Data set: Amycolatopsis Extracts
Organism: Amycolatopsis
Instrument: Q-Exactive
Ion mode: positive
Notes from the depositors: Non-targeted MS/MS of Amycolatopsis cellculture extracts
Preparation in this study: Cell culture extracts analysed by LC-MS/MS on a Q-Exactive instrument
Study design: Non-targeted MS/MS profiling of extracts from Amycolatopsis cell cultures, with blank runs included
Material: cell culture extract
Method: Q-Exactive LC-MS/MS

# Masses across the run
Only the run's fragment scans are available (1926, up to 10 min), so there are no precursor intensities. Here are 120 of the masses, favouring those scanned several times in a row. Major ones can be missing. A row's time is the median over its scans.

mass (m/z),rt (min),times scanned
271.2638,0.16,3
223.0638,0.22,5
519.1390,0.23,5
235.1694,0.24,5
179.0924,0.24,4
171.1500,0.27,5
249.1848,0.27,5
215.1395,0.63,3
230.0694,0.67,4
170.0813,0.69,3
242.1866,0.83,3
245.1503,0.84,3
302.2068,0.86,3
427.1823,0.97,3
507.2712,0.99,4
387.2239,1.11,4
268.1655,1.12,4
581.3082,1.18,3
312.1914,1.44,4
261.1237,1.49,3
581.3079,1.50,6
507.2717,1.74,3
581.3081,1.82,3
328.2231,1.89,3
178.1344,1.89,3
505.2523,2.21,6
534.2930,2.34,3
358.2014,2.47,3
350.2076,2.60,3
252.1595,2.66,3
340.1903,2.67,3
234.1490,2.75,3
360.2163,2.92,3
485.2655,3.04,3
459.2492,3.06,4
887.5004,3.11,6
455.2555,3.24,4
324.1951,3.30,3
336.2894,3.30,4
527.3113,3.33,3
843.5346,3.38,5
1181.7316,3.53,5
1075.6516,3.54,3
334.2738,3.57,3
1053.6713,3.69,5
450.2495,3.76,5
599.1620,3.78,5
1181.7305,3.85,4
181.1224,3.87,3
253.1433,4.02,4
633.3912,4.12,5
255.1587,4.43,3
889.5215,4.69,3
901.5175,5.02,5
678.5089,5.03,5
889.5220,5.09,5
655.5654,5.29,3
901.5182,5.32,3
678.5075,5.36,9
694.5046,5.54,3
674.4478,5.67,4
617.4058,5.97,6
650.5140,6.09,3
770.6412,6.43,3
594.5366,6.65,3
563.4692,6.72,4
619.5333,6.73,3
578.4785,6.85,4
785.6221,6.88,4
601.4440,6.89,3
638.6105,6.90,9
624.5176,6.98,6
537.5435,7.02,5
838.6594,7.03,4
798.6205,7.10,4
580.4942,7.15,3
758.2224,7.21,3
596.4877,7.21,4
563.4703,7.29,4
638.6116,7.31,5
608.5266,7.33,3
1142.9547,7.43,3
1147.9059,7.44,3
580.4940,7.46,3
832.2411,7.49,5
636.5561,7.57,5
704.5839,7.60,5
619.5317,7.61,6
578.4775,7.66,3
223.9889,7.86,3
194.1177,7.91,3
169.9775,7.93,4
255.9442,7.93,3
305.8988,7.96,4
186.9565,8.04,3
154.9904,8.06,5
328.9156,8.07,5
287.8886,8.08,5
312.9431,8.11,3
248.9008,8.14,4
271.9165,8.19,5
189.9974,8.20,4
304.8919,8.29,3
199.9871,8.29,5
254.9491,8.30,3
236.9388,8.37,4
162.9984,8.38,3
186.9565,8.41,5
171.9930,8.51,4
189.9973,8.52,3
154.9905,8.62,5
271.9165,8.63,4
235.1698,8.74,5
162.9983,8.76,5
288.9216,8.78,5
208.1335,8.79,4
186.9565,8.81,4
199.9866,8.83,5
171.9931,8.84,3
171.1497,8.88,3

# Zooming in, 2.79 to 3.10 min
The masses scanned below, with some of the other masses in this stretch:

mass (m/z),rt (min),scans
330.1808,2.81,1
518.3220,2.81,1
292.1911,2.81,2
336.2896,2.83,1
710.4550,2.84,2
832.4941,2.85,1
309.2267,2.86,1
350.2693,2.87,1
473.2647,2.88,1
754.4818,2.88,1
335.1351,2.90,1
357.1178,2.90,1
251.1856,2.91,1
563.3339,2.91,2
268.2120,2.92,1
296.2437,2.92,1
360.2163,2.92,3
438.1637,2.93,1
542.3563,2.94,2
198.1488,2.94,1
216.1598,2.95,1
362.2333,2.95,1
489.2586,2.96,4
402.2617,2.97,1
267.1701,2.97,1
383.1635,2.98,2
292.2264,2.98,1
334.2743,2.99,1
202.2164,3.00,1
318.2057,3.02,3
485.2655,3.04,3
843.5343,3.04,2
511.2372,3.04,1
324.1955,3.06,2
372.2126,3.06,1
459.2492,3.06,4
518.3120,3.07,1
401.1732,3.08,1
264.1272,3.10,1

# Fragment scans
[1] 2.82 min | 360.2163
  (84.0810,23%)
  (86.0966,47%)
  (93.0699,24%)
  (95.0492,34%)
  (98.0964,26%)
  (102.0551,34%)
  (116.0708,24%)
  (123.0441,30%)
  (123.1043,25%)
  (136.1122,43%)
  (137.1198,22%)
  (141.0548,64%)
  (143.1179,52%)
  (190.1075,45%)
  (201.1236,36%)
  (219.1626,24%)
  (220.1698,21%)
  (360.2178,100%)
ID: Ion formula probably C21H30NO4+. This scan alone may not settle the call.
Assigned peaks:
84.0810 C5H10N+
86.0966 C5H12N+
93.0699 C7H9+
95.0492 C6H7O+
98.0964 C6H12N+
102.0551 C4H8NO2+
116.0708 C5H10NO2+
123.0441 C7H7O2+
136.1122 C9H14N+
141.0548 C7H9O3+
190.1075 C8H16NO4+
219.1626 C14H21NO+•
220.1698 C14H22NO+
360.2178 C21H30NO4+ precursor

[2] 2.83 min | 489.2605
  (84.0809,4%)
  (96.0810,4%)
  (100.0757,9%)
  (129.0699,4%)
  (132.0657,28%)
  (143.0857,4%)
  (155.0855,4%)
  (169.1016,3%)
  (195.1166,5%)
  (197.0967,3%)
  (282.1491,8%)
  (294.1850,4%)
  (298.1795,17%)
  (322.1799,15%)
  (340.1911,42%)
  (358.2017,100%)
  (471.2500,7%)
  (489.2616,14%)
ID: Composition C26H37N2O7+; not identified further. Class: Organooxygen compounds.
Chance of each structure for C26H38N2O8 [M+H-H2O]+:
Macrotermycin D, CC1CNC(=O)C2C3C=CC(C)(O)C(OC4OCC(O)C(O)C4N)C=CC=CC3C=CC2C(O)C1O, p=0.24
Macrotermycin C, CC1CNC(=O)C=CC=CC(C)(O)C(OC2OCC(O)C(O)C2N)C=CC=CC=CC=CC(O)C1O, p=0.08
none of these, p=0.68
Assigned peaks:
96.0810 C6H10N+
100.0757 C5H10NO+
132.0657 C5H10NO3+
143.0857 C11H11+
195.1166 C15H15+
282.1491 C18H20NO2+
298.1795 C19H24NO2+
322.1799 C21H24NO2+
340.1911 C21H26NO3+
358.2017 C21H28NO4+
471.2500 C26H35N2O6+ (loss of H2O)
489.2616 C26H37N2O7+ precursor

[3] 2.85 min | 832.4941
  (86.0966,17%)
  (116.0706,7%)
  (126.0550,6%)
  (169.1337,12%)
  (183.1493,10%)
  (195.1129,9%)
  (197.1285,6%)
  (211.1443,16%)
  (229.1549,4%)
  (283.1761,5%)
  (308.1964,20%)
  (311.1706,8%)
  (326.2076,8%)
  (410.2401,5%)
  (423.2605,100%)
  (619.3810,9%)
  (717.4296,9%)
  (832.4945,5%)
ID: Fragments with one fitting formula: 116.0706 C5H10NO2+, 86.0966 C5H12N+. Possible markers: 86.0966 (leucine or isoleucine immonium).

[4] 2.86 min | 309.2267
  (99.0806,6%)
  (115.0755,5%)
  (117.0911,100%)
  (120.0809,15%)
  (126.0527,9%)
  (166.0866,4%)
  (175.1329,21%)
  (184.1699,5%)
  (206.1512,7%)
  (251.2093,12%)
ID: Tentative formulas, best first: C15H33O6+, score 0.20. Fragments with one fitting formula: 120.0809 C8H10N+. Possible markers: 120.0809 (phenylalanine immonium).

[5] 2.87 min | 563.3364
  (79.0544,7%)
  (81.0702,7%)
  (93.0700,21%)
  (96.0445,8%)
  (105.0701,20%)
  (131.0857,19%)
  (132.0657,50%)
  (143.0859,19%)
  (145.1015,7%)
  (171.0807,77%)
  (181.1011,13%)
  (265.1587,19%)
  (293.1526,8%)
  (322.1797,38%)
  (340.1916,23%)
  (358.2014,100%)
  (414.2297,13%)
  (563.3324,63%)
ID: Fragments with one fitting formula: 145.1015 C11H13+, 143.0859 C11H11+, 132.0657 C5H10NO3+, 131.0857 C10H11+, 105.0701 C8H9+, 93.0700 C7H9+, 81.0702 C6H9+, 79.0544 C6H7+.

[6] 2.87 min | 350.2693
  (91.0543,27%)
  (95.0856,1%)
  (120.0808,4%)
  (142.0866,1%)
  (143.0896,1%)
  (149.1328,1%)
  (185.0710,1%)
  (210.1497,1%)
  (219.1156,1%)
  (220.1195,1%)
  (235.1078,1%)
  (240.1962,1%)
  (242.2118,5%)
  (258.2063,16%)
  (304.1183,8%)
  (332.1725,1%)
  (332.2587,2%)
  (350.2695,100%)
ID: Composition C21H36NO3+; not identified further.
Assigned peaks:
91.0543 C7H7+
95.0856 C7H11+
120.0808 C8H10N+
142.0866 C7H12NO2+
149.1328 C11H17+
210.1497 C12H20NO2+
240.1962 C14H26NO2+
242.2118 C14H28NO2+
258.2063 C14H28NO3+ (loss of C7H8)
332.2587 C21H34NO2+ (loss of H2O)
350.2695 C21H36NO3+ precursor

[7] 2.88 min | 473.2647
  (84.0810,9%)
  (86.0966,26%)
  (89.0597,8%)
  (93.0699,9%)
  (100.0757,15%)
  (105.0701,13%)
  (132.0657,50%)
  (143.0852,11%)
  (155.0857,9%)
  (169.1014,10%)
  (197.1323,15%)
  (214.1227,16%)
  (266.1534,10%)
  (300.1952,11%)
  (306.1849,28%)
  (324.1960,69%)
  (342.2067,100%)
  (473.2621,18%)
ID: C26H37N2O6+; most likely C26H36N2O6 as [M+H]+. No structure assigned. Class: Organooxygen compounds.
Chance of each structure for C26H36N2O6 [M+H]+:
Macrotermycin A, CC1C=CC=CC=CC=CC=CC(OC2OCC(O)C(O)C2N)C(C)(O)C=CC=CC(=O)NC1, p=0.10
Macrotermycin B, CC1C=CC=CC2C=CC3C=CC(OC4OCC(O)C(O)C4N)C4(C)OC(CC(=O)NC1)C2C34, p=0.08
none of these, p=0.82
Assigned peaks:
84.0810 C5H10N+
86.0966 C5H12N+
93.0699 C7H9+
100.0757 C5H10NO+
105.0701 C8H9+
132.0657 C5H10NO3+
143.0852 C11H11+
155.0857 C12H11+
169.1014 C13H13+
197.1323 C15H17+
214.1227 C14H16NO+
266.1534 C18H20NO+
300.1952 C19H26NO2+
306.1849 C21H24NO+
324.1960 C21H26NO2+
342.2067 C21H28NO3+
473.2621 C26H37N2O6+ precursor

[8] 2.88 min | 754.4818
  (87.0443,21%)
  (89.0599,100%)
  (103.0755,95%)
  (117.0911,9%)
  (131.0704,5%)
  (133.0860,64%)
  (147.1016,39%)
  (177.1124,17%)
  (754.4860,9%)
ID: C33H72NO17+; most likely C33H68O17 as [M+NH4]+. No structure assigned. Class: Organooxygen compounds.
Chance of each structure for C33H68O17 [M+NH4]+:
COCCOCCOCCOCCOCCOCCOCCOCCOCCOCCOCCOCCOCCOCCOCCOCCO, p=0.48
none of these, p=0.52
Assigned peaks:
87.0443 C4H7O2+
89.0599 C4H9O2+
103.0755 C5H11O2+
117.0911 C6H13O2+
131.0704 C6H11O3+
133.0860 C6H13O3+
147.1016 C7H15O3+
177.1124 C8H17O4+
754.4860 C33H72NO17+ precursor

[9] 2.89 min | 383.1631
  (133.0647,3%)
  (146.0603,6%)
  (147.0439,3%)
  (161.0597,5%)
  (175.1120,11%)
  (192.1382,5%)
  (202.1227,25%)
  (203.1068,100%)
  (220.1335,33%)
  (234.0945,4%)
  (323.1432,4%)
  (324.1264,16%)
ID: Ion formula probably C21H28KO4+. Another ion of the same compound would help confirm this.
Assigned peaks:
161.0597 C10H9O2+
175.1120 C12H15O+
203.1068 C13H15O2+

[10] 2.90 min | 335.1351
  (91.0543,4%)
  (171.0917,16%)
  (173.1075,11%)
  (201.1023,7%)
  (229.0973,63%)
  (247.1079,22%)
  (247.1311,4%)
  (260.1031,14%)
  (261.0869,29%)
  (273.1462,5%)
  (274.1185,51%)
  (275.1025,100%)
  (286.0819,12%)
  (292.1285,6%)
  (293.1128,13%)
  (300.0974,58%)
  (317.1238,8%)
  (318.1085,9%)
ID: C15H19N4O5+; most likely C15H18N4O5 as [M+H]+. No structure assigned.
Assigned peaks:
91.0543 C7H7+
171.0917 C11H11N2+
173.1075 C11H13N2+
201.1023 C12H13N2O+
229.0973 C13H13N2O2+
247.1079 C13H15N2O3+ (loss of C2H4N2O2)
260.1031 C13H14N3O3+ (loss of C2H5NO2)
261.0869 C13H13N2O4+ (loss of C2H6N2O)
274.1185 C14H16N3O3+ (loss of CH3NO2)
275.1025 C14H15N2O4+ (loss of CH4N2O)
286.0819 C14H12N3O4+
292.1285 C14H18N3O4+ (loss of HNCO)
293.1128 C14H17N2O5+ (loss of CH2N2)
300.0974 C15H14N3O4+ (loss of H2O + NH3)
317.1238 C15H17N4O4+ (loss of H2O)
318.1085 C15H16N3O5+ (loss of NH3)

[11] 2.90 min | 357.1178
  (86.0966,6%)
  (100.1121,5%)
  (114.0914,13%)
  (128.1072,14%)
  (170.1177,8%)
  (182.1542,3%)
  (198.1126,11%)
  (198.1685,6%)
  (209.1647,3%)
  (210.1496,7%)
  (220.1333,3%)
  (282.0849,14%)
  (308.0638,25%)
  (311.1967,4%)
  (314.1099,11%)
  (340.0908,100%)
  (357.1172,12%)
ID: Appears at about the same time as scan 10, and the two masses fit one molecule, C15H18N4O5, as [M+H]+ there and [M+Na]+ here. That would make the ion C15H18N4NaO5+.
Assigned peaks:
86.0966 C5H12N+
100.1121 C6H14N+
114.0914 C6H12NO+
128.1072 C7H14NO+
170.1177 C9H16NO2+
198.1126 C10H16NO3+
282.0849 C13H13N3NaO3+ (loss of C2H5NO2)
314.1099 C14H17N3NaO4+ (loss of HNCO)
340.0908 C15H15N3NaO5+ (loss of NH3)
357.1172 C15H18N4NaO5+ precursor

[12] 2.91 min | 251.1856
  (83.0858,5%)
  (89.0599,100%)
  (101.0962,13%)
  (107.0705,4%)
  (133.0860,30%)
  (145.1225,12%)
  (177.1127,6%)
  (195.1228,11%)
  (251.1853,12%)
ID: Tetraethyleneglycol monobutyl ether, C12H26O5, [M+H]+, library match (level 2). SMILES CCCCOCCOCCOCCOCCO.
Assigned peaks:
83.0858 C6H11+
89.0599 C4H9O2+ (*CCOCCO)
101.0962 C6H13O+ (*CCOCCCC)
107.0705 C4H11O3+ (*OCCOCCO)
133.0860 C6H13O3+ (*CCOCCOCCO)
145.1225 C8H17O2+ (*CCOCCOCCCC)
177.1127 C8H17O4+ (*CCOCCOCCOCCO)
195.1228 C8H19O5+ (*OCCOCCOCCOCCO)
251.1853 C12H27O5+ precursor

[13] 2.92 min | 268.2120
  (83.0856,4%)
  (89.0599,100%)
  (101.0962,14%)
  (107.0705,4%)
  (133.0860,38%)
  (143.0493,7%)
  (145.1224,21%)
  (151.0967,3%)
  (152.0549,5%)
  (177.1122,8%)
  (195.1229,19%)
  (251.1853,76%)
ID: Appears at about the same time as scan 12, and together they fit one molecule, C12H26O5, as [M+H]+ there and [M+NH4]+ here. [M+NH4]+ of C12H26O5: Tetraethyleneglycol monobutyl ether, CCCCOCCOCCOCCOCCO. Class: Organooxygen compounds.
Chance of each structure for C12H26O5 [M+NH4]+:
Tetraethyleneglycol monobutyl ether, CCCCOCCOCCOCCOCCO, p=0.92
none of these, p=0.08
Assigned peaks:
89.0599 C4H9O2+ (*CCOCCO)
101.0962 C6H13O+ (*CCOCCCC)
133.0860 C6H13O3+ (*CCOCCOCCO)
145.1224 C8H17O2+ (*CCOCCOCCCC)
195.1229 C8H19O5+ (*OCCOCCOCCOCCO)
251.1853 C12H27O5+ (loss of NH3)

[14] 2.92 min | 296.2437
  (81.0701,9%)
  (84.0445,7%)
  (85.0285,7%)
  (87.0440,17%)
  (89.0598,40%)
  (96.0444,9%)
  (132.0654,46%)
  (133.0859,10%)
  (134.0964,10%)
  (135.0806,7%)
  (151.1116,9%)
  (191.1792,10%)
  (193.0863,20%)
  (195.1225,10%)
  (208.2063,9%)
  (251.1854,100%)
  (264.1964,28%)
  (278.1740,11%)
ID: Composition C14H34NO5+; not identified further. This scan alone may not settle the call.
Assigned peaks:
81.0701 C6H9+
85.0285 C4H5O2+
87.0440 C4H7O2+
89.0598 C4H9O2+
133.0859 C6H13O3+
135.0806 C9H11O+
151.1116 C10H15O+
195.1225 C8H19O5+
251.1854 C12H27O5+ (loss of C2H7N)

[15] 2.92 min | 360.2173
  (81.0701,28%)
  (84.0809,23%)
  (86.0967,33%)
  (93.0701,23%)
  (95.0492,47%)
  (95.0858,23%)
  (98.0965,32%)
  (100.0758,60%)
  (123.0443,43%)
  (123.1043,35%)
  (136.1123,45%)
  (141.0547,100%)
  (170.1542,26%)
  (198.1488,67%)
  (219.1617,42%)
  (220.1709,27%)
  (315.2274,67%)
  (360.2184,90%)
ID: Ion formula probably C21H30NO4+.
Assigned peaks:
81.0701 C6H9+
84.0809 C5H10N+
86.0967 C5H12N+
93.0701 C7H9+
95.0492 C6H7O+
95.0858 C7H11+
98.0965 C6H12N+
100.0758 C5H10NO+
123.0443 C7H7O2+
136.1123 C9H14N+
141.0547 C7H9O3+
170.1542 C10H20NO+
198.1488 C11H20NO2+
219.1617 C14H21NO+•
220.1709 C14H22NO+
360.2184 C21H30NO4+ precursor

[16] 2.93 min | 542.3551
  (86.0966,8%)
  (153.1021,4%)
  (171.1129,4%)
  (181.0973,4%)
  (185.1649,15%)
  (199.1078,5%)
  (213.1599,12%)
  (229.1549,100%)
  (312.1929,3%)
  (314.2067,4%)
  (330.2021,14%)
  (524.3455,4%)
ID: C26H48N5O7+; most likely C26H47N5O7 as [M+H]+. No structure assigned. Class: Polypeptides.
Assigned peaks:
86.0966 C5H12N+
171.1129 C8H15N2O2+
185.1649 C10H21N2O+
199.1078 C9H15N2O3+
213.1599 C11H21N2O2+
229.1549 C11H21N2O3+
330.2021 C15H28N3O5+
524.3455 C26H46N5O6+ (loss of H2O)

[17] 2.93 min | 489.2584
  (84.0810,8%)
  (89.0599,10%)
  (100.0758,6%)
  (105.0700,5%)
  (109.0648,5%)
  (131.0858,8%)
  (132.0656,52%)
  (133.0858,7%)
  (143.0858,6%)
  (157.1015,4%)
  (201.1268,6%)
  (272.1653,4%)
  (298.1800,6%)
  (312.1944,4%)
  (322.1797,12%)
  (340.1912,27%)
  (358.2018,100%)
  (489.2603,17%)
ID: Composition C26H37N2O7+; not identified further. Class: Organooxygen compounds.
Chance of each structure for C26H38N2O8 [M+H-H2O]+:
Macrotermycin D, CC1CNC(=O)C2C3C=CC(C)(O)C(OC4OCC(O)C(O)C4N)C=CC=CC3C=CC2C(O)C1O, p=0.24
Macrotermycin C, CC1CNC(=O)C=CC=CC(C)(O)C(OC2OCC(O)C(O)C2N)C=CC=CC=CC=CC(O)C1O, p=0.08
none of these, p=0.68
Assigned peaks:
84.0810 C5H10N+
100.0758 C5H10NO+
105.0700 C8H9+
109.0648 C7H9O+
131.0858 C10H11+
132.0656 C5H10NO3+
143.0858 C11H11+
157.1015 C12H13+
201.1268 C14H17O+
272.1653 C17H22NO2+
298.1800 C19H24NO2+
322.1797 C21H24NO2+
340.1912 C21H26NO3+
358.2018 C21H28NO4+
489.2603 C26H37N2O7+ precursor

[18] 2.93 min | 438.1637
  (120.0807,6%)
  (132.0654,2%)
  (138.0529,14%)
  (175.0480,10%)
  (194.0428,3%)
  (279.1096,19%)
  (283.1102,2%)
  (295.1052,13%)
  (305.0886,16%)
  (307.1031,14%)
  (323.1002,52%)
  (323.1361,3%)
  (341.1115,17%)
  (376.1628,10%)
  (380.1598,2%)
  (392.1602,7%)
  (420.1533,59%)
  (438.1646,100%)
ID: Tentative formulas, best first: C21H25N3NaO6+, score 0.38. Neutral losses: H2O to 420.1533. Fragments with one fitting formula: 120.0807 C8H10N+.

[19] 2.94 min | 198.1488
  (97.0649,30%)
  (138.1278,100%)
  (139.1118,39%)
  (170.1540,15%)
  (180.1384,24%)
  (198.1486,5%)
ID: Composition C11H20NO2+; not identified further.
Assigned peaks:
97.0649 C6H9O+
138.1278 C9H16N+ (loss of C2H4O2)
139.1118 C9H15O+ (loss of C2H5NO)
170.1540 C10H20NO+ (loss of CO)
180.1384 C11H18NO+ (loss of H2O)
198.1486 C11H20NO2+ precursor

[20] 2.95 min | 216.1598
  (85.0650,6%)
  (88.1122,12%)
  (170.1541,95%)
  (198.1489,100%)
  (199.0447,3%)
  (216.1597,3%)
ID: C11H22NO3+; most likely C11H21NO3 as [M+H]+. No structure assigned. Class: Fatty Acyls.
Chance of each structure for C11H21NO3 [M+H]+:
6-oxo-6-(pentylamino)hexanoic acid, CCCCCNC(=O)CCCCC(=O)O, p=0.39
6-(3-methylbutylamino)-6-oxohexanoic acid, CC(C)CCNC(=O)CCCCC(=O)O, p=0.19
6-(2-methylbutylamino)-6-oxohexanoic acid, CCC(C)CNC(=O)CCCCC(=O)O, p=0.09
none of these, p=0.33
Assigned peaks:
85.0650 C5H9O+
88.1122 C5H14N+
170.1541 C10H20NO+ (loss of CH2O2)
198.1489 C11H20NO2+ (loss of H2O)
216.1597 C11H22NO3+ precursor

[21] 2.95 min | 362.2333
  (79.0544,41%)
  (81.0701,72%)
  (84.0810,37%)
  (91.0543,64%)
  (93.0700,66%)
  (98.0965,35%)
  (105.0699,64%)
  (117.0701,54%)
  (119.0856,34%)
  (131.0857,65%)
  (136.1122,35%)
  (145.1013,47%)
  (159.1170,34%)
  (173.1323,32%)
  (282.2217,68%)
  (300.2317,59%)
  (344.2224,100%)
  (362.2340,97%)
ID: C21H32NO4+; most likely C21H31NO4 as [M+H]+. No structure assigned.
Assigned peaks:
79.0544 C6H7+
81.0701 C6H9+
84.0810 C5H10N+
91.0543 C7H7+
93.0700 C7H9+
98.0965 C6H12N+
105.0699 C8H9+
117.0701 C9H9+
119.0856 C9H11+
131.0857 C10H11+
136.1122 C9H14N+
145.1013 C11H13+
159.1170 C12H15+
173.1323 C13H17+
282.2217 C20H28N+ (loss of CH4O4)
300.2317 C20H30NO+ (loss of CH2O3)
344.2224 C21H30NO3+ (loss of H2O)
362.2340 C21H32NO4+ precursor

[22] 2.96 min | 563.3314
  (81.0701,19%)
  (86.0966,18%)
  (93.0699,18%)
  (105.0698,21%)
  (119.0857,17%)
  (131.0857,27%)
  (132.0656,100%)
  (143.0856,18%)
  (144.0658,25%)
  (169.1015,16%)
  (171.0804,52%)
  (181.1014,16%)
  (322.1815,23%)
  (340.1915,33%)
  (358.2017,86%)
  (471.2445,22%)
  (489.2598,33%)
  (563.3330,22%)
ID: Fragments with one fitting formula: 169.1015 C13H13+, 144.0658 C6H10NO3+, 143.0856 C11H11+, 132.0656 C5H10NO3+, 131.0857 C10H11+, 119.0857 C9H11+, 105.0698 C8H9+, 93.0699 C7H9+, 86.0966 C5H12N+, 81.0701 C6H9+. Possible markers: 86.0966 (leucine or isoleucine immonium).

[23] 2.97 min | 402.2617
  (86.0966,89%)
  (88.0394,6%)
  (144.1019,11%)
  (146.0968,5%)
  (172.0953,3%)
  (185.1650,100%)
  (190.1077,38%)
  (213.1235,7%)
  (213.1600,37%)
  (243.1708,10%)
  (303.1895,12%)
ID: C19H36N3O6+; most likely C19H35N3O6 as [M+H]+. No structure assigned. Class: Polypeptides.
Assigned peaks:
86.0966 C5H12N+
88.0394 C3H6NO2+
144.1019 C7H14NO2+
146.0968 C10H12N+
185.1650 C10H21N2O+
190.1077 C8H16NO4+
213.1235 C10H17N2O3+
213.1600 C11H21N2O2+
243.1708 C12H23N2O3+

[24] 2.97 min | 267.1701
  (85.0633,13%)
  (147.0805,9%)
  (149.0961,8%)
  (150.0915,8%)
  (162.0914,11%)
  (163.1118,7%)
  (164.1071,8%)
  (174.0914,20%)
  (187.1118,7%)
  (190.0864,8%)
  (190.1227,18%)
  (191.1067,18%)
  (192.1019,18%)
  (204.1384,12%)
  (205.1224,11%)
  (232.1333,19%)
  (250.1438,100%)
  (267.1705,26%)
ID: Ion formula probably C14H23N2O3+.
Assigned peaks:
147.0805 C10H11O+
149.0961 C10H13O+
150.0915 C9H12NO+
162.0914 C10H12NO+
163.1118 C11H15O+
164.1071 C10H14NO+
174.0914 C11H12NO+
187.1118 C13H15O+
190.0864 C11H12NO2+
190.1227 C12H16NO+ (loss of C2H7NO2)
191.1067 C12H15O2+ (loss of C2H8N2O)
192.1019 C11H14NO2+ (loss of C3H9NO)
204.1384 C13H18NO+ (loss of CH5NO2)
205.1224 C13H17O2+ (loss of CH6N2O)
232.1333 C14H18NO2+ (loss of H2O + NH3)
250.1438 C14H20NO3+ (loss of NH3)
267.1705 C14H23N2O3+ precursor

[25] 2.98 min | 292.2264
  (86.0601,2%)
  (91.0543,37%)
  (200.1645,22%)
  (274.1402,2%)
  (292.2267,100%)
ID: C18H30NO2+; most likely C18H30NO2 as [M]+. No structure assigned. Class: Benzene and substituted derivatives.
Chance of each structure for C18H30NO2 [M]+:
C[N+](C)(CCCCCCCCC(=O)O)Cc1ccccc1 (in silico), p=0.13
none of these, p=0.87
Assigned peaks:
86.0601 C4H8NO+
91.0543 C7H7+
200.1645 C11H22NO2+ (loss of C7H8)
292.2267 C18H30NO2+ precursor

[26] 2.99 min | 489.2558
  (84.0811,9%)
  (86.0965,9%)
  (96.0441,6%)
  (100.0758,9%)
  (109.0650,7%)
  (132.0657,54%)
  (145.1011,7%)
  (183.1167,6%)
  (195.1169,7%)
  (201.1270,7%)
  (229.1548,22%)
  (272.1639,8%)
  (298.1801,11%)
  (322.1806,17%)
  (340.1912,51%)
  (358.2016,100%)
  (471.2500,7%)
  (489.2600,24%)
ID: Fragments with one fitting formula: 145.1011 C11H13+, 132.0657 C5H10NO3+, 86.0965 C5H12N+, 84.0811 C5H10N+.

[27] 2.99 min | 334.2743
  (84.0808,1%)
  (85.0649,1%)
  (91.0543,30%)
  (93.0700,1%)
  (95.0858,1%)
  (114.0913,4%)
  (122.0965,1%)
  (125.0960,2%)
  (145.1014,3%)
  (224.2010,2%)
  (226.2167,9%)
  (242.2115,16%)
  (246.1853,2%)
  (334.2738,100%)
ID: C21H36NO2+; most likely C21H36NO2 as [M]+. No structure assigned.
Chance of each structure for C21H36NO2 [M]+:
C[N+](C)(CCCCCCCCCCCC(=O)O)Cc1ccccc1 (in silico), p=0.23
none of these, p=0.77
Assigned peaks:
91.0543 C7H7+
93.0700 C7H9+
114.0913 C6H12NO+
125.0960 C8H13O+
145.1014 C11H13+
224.2010 C14H26NO+
226.2167 C14H28NO+
242.2115 C14H28NO2+ (loss of C7H8)
246.1853 C16H24NO+ (loss of C5H12O)
334.2738 C21H36NO2+ precursor

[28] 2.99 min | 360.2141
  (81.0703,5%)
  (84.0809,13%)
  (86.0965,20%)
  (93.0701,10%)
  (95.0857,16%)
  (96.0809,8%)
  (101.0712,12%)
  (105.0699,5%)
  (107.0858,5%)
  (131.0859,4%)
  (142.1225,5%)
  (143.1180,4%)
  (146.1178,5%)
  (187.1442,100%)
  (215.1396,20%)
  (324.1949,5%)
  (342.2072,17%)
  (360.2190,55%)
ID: Tentative formulas, best first: C16H30N3O6+, score 0.25. Fragments with one fitting formula: 101.0712 C4H9N2O+, 96.0809 C6H10N+, 95.0857 C7H11+, 93.0701 C7H9+, 86.0965 C5H12N+, 84.0809 C5H10N+. Possible markers: 86.0965 (leucine or isoleucine immonium).

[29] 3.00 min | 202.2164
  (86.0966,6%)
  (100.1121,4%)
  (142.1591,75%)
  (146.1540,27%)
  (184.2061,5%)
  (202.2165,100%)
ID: C12H28NO+; most likely C12H27NO as [M+H]+. No structure assigned.
Assigned peaks:
86.0966 C5H12N+
100.1121 C6H14N+
142.1591 C9H20N+ (loss of C3H8O)
146.1540 C8H20NO+ (loss of C4H8)
184.2061 C12H26N+ (loss of H2O)
202.2165 C12H28NO+ precursor

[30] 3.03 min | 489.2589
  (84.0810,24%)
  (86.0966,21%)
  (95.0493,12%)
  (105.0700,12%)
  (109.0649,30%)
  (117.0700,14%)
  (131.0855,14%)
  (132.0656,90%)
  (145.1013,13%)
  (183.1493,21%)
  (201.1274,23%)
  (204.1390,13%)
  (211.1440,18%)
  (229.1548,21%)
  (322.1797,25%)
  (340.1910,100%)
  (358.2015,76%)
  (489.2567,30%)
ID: Composition C26H37N2O7+; not identified further. Class: Organooxygen compounds.
Chance of each structure for C26H38N2O8 [M+H-H2O]+:
Macrotermycin D, CC1CNC(=O)C2C3C=CC(C)(O)C(OC4OCC(O)C(O)C4N)C=CC=CC3C=CC2C(O)C1O, p=0.24
Macrotermycin C, CC1CNC(=O)C=CC=CC(C)(O)C(OC2OCC(O)C(O)C2N)C=CC=CC=CC=CC(O)C1O, p=0.08
none of these, p=0.68
Assigned peaks:
84.0810 C5H10N+
86.0966 C5H12N+
95.0493 C6H7O+
105.0700 C8H9+
109.0649 C7H9O+
117.0700 C9H9+
131.0855 C10H11+
132.0656 C5H10NO3+
145.1013 C11H13+
183.1493 C10H19N2O+
201.1274 C14H17O+
204.1390 C13H18NO+
211.1440 C11H19N2O2+
229.1548 C11H21N2O3+
322.1797 C21H24NO2+
340.1910 C21H26NO3+
358.2015 C21H28NO4+
489.2567 C26H37N2O7+ precursor

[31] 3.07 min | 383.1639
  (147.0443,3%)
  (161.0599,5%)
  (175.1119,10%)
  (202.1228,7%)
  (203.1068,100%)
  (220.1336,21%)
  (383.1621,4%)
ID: Tentative formulas, best first: C18H27N2O5S+, score 0.44; C21H24ClN4O+, score 0.39.

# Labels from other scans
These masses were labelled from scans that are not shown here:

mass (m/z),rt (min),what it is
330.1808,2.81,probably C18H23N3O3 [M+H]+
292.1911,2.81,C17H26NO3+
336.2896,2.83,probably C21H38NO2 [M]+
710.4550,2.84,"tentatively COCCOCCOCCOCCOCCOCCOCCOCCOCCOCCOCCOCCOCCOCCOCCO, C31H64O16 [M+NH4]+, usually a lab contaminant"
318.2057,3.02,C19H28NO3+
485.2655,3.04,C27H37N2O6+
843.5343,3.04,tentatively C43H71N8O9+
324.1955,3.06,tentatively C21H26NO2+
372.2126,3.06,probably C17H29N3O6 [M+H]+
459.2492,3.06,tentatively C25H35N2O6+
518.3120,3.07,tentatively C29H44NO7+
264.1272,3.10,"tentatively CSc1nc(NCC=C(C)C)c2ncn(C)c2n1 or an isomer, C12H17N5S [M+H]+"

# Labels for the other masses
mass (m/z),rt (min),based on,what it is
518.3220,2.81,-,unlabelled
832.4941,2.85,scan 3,unlabelled
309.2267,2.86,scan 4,unlabelled
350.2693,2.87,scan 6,C21H36NO3+
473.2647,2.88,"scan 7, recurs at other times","probably C26H36N2O6 [M+H]+ (perhaps background, or a peak's tail)"
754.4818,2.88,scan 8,"probably C33H68O17 [M+NH4]+, in a PEG-type series, so probably a contaminant"
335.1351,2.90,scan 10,probably C15H18N4O5 [M+H]+
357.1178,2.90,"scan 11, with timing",probably [M+Na]+ of the molecule that gives 335.1351 (C15H18N4O5)
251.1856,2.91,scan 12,"putatively Tetraethyleneglycol monobutyl ether, C12H26O5 [M+H]+, usually a lab contaminant"
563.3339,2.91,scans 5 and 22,unlabelled
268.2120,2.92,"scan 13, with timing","probably [M+NH4]+ of the molecule that gives 251.1856 (putatively Tetraethyleneglycol monobutyl ether), usually a lab contaminant"
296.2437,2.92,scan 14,probably C14H34NO5+
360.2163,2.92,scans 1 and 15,tentatively C21H30NO4+
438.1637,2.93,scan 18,unlabelled
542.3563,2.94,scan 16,probably C26H47N5O7 [M+H]+
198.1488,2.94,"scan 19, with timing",probably [M+H-H2O]+ of the molecule that gives 216.1598 (C11H21NO3)
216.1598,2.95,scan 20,probably C11H21NO3 [M+H]+
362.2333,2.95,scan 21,probably C21H31NO4 [M+H]+
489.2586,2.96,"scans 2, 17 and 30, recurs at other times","C26H37N2O7+ (perhaps background, or a peak's tail)"
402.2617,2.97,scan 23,probably C19H35N3O6 [M+H]+
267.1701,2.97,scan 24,tentatively C14H23N2O3+
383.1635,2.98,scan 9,tentatively C21H28KO4+
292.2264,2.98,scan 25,probably C18H30NO2 [M]+
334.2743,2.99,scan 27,probably C21H36NO2 [M]+
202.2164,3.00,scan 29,probably C12H27NO [M+H]+
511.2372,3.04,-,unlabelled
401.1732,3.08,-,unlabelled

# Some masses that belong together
- At 2.90 min, 2 masses probably come from one molecule, C15H18N4O5: 335.1351 [M+H]+ and 357.1178 [M+Na]+.
- At 2.91 min, 2 masses probably come from one molecule, putatively Tetraethyleneglycol monobutyl ether (C12H26O5), usually a lab contaminant: 251.1856 [M+H]+ and 268.2120 [M+NH4]+.
- At 2.95 min, 2 masses probably come from one molecule, C11H21NO3: 216.1598 [M+H]+ and 198.1488 [M+H-H2O]+.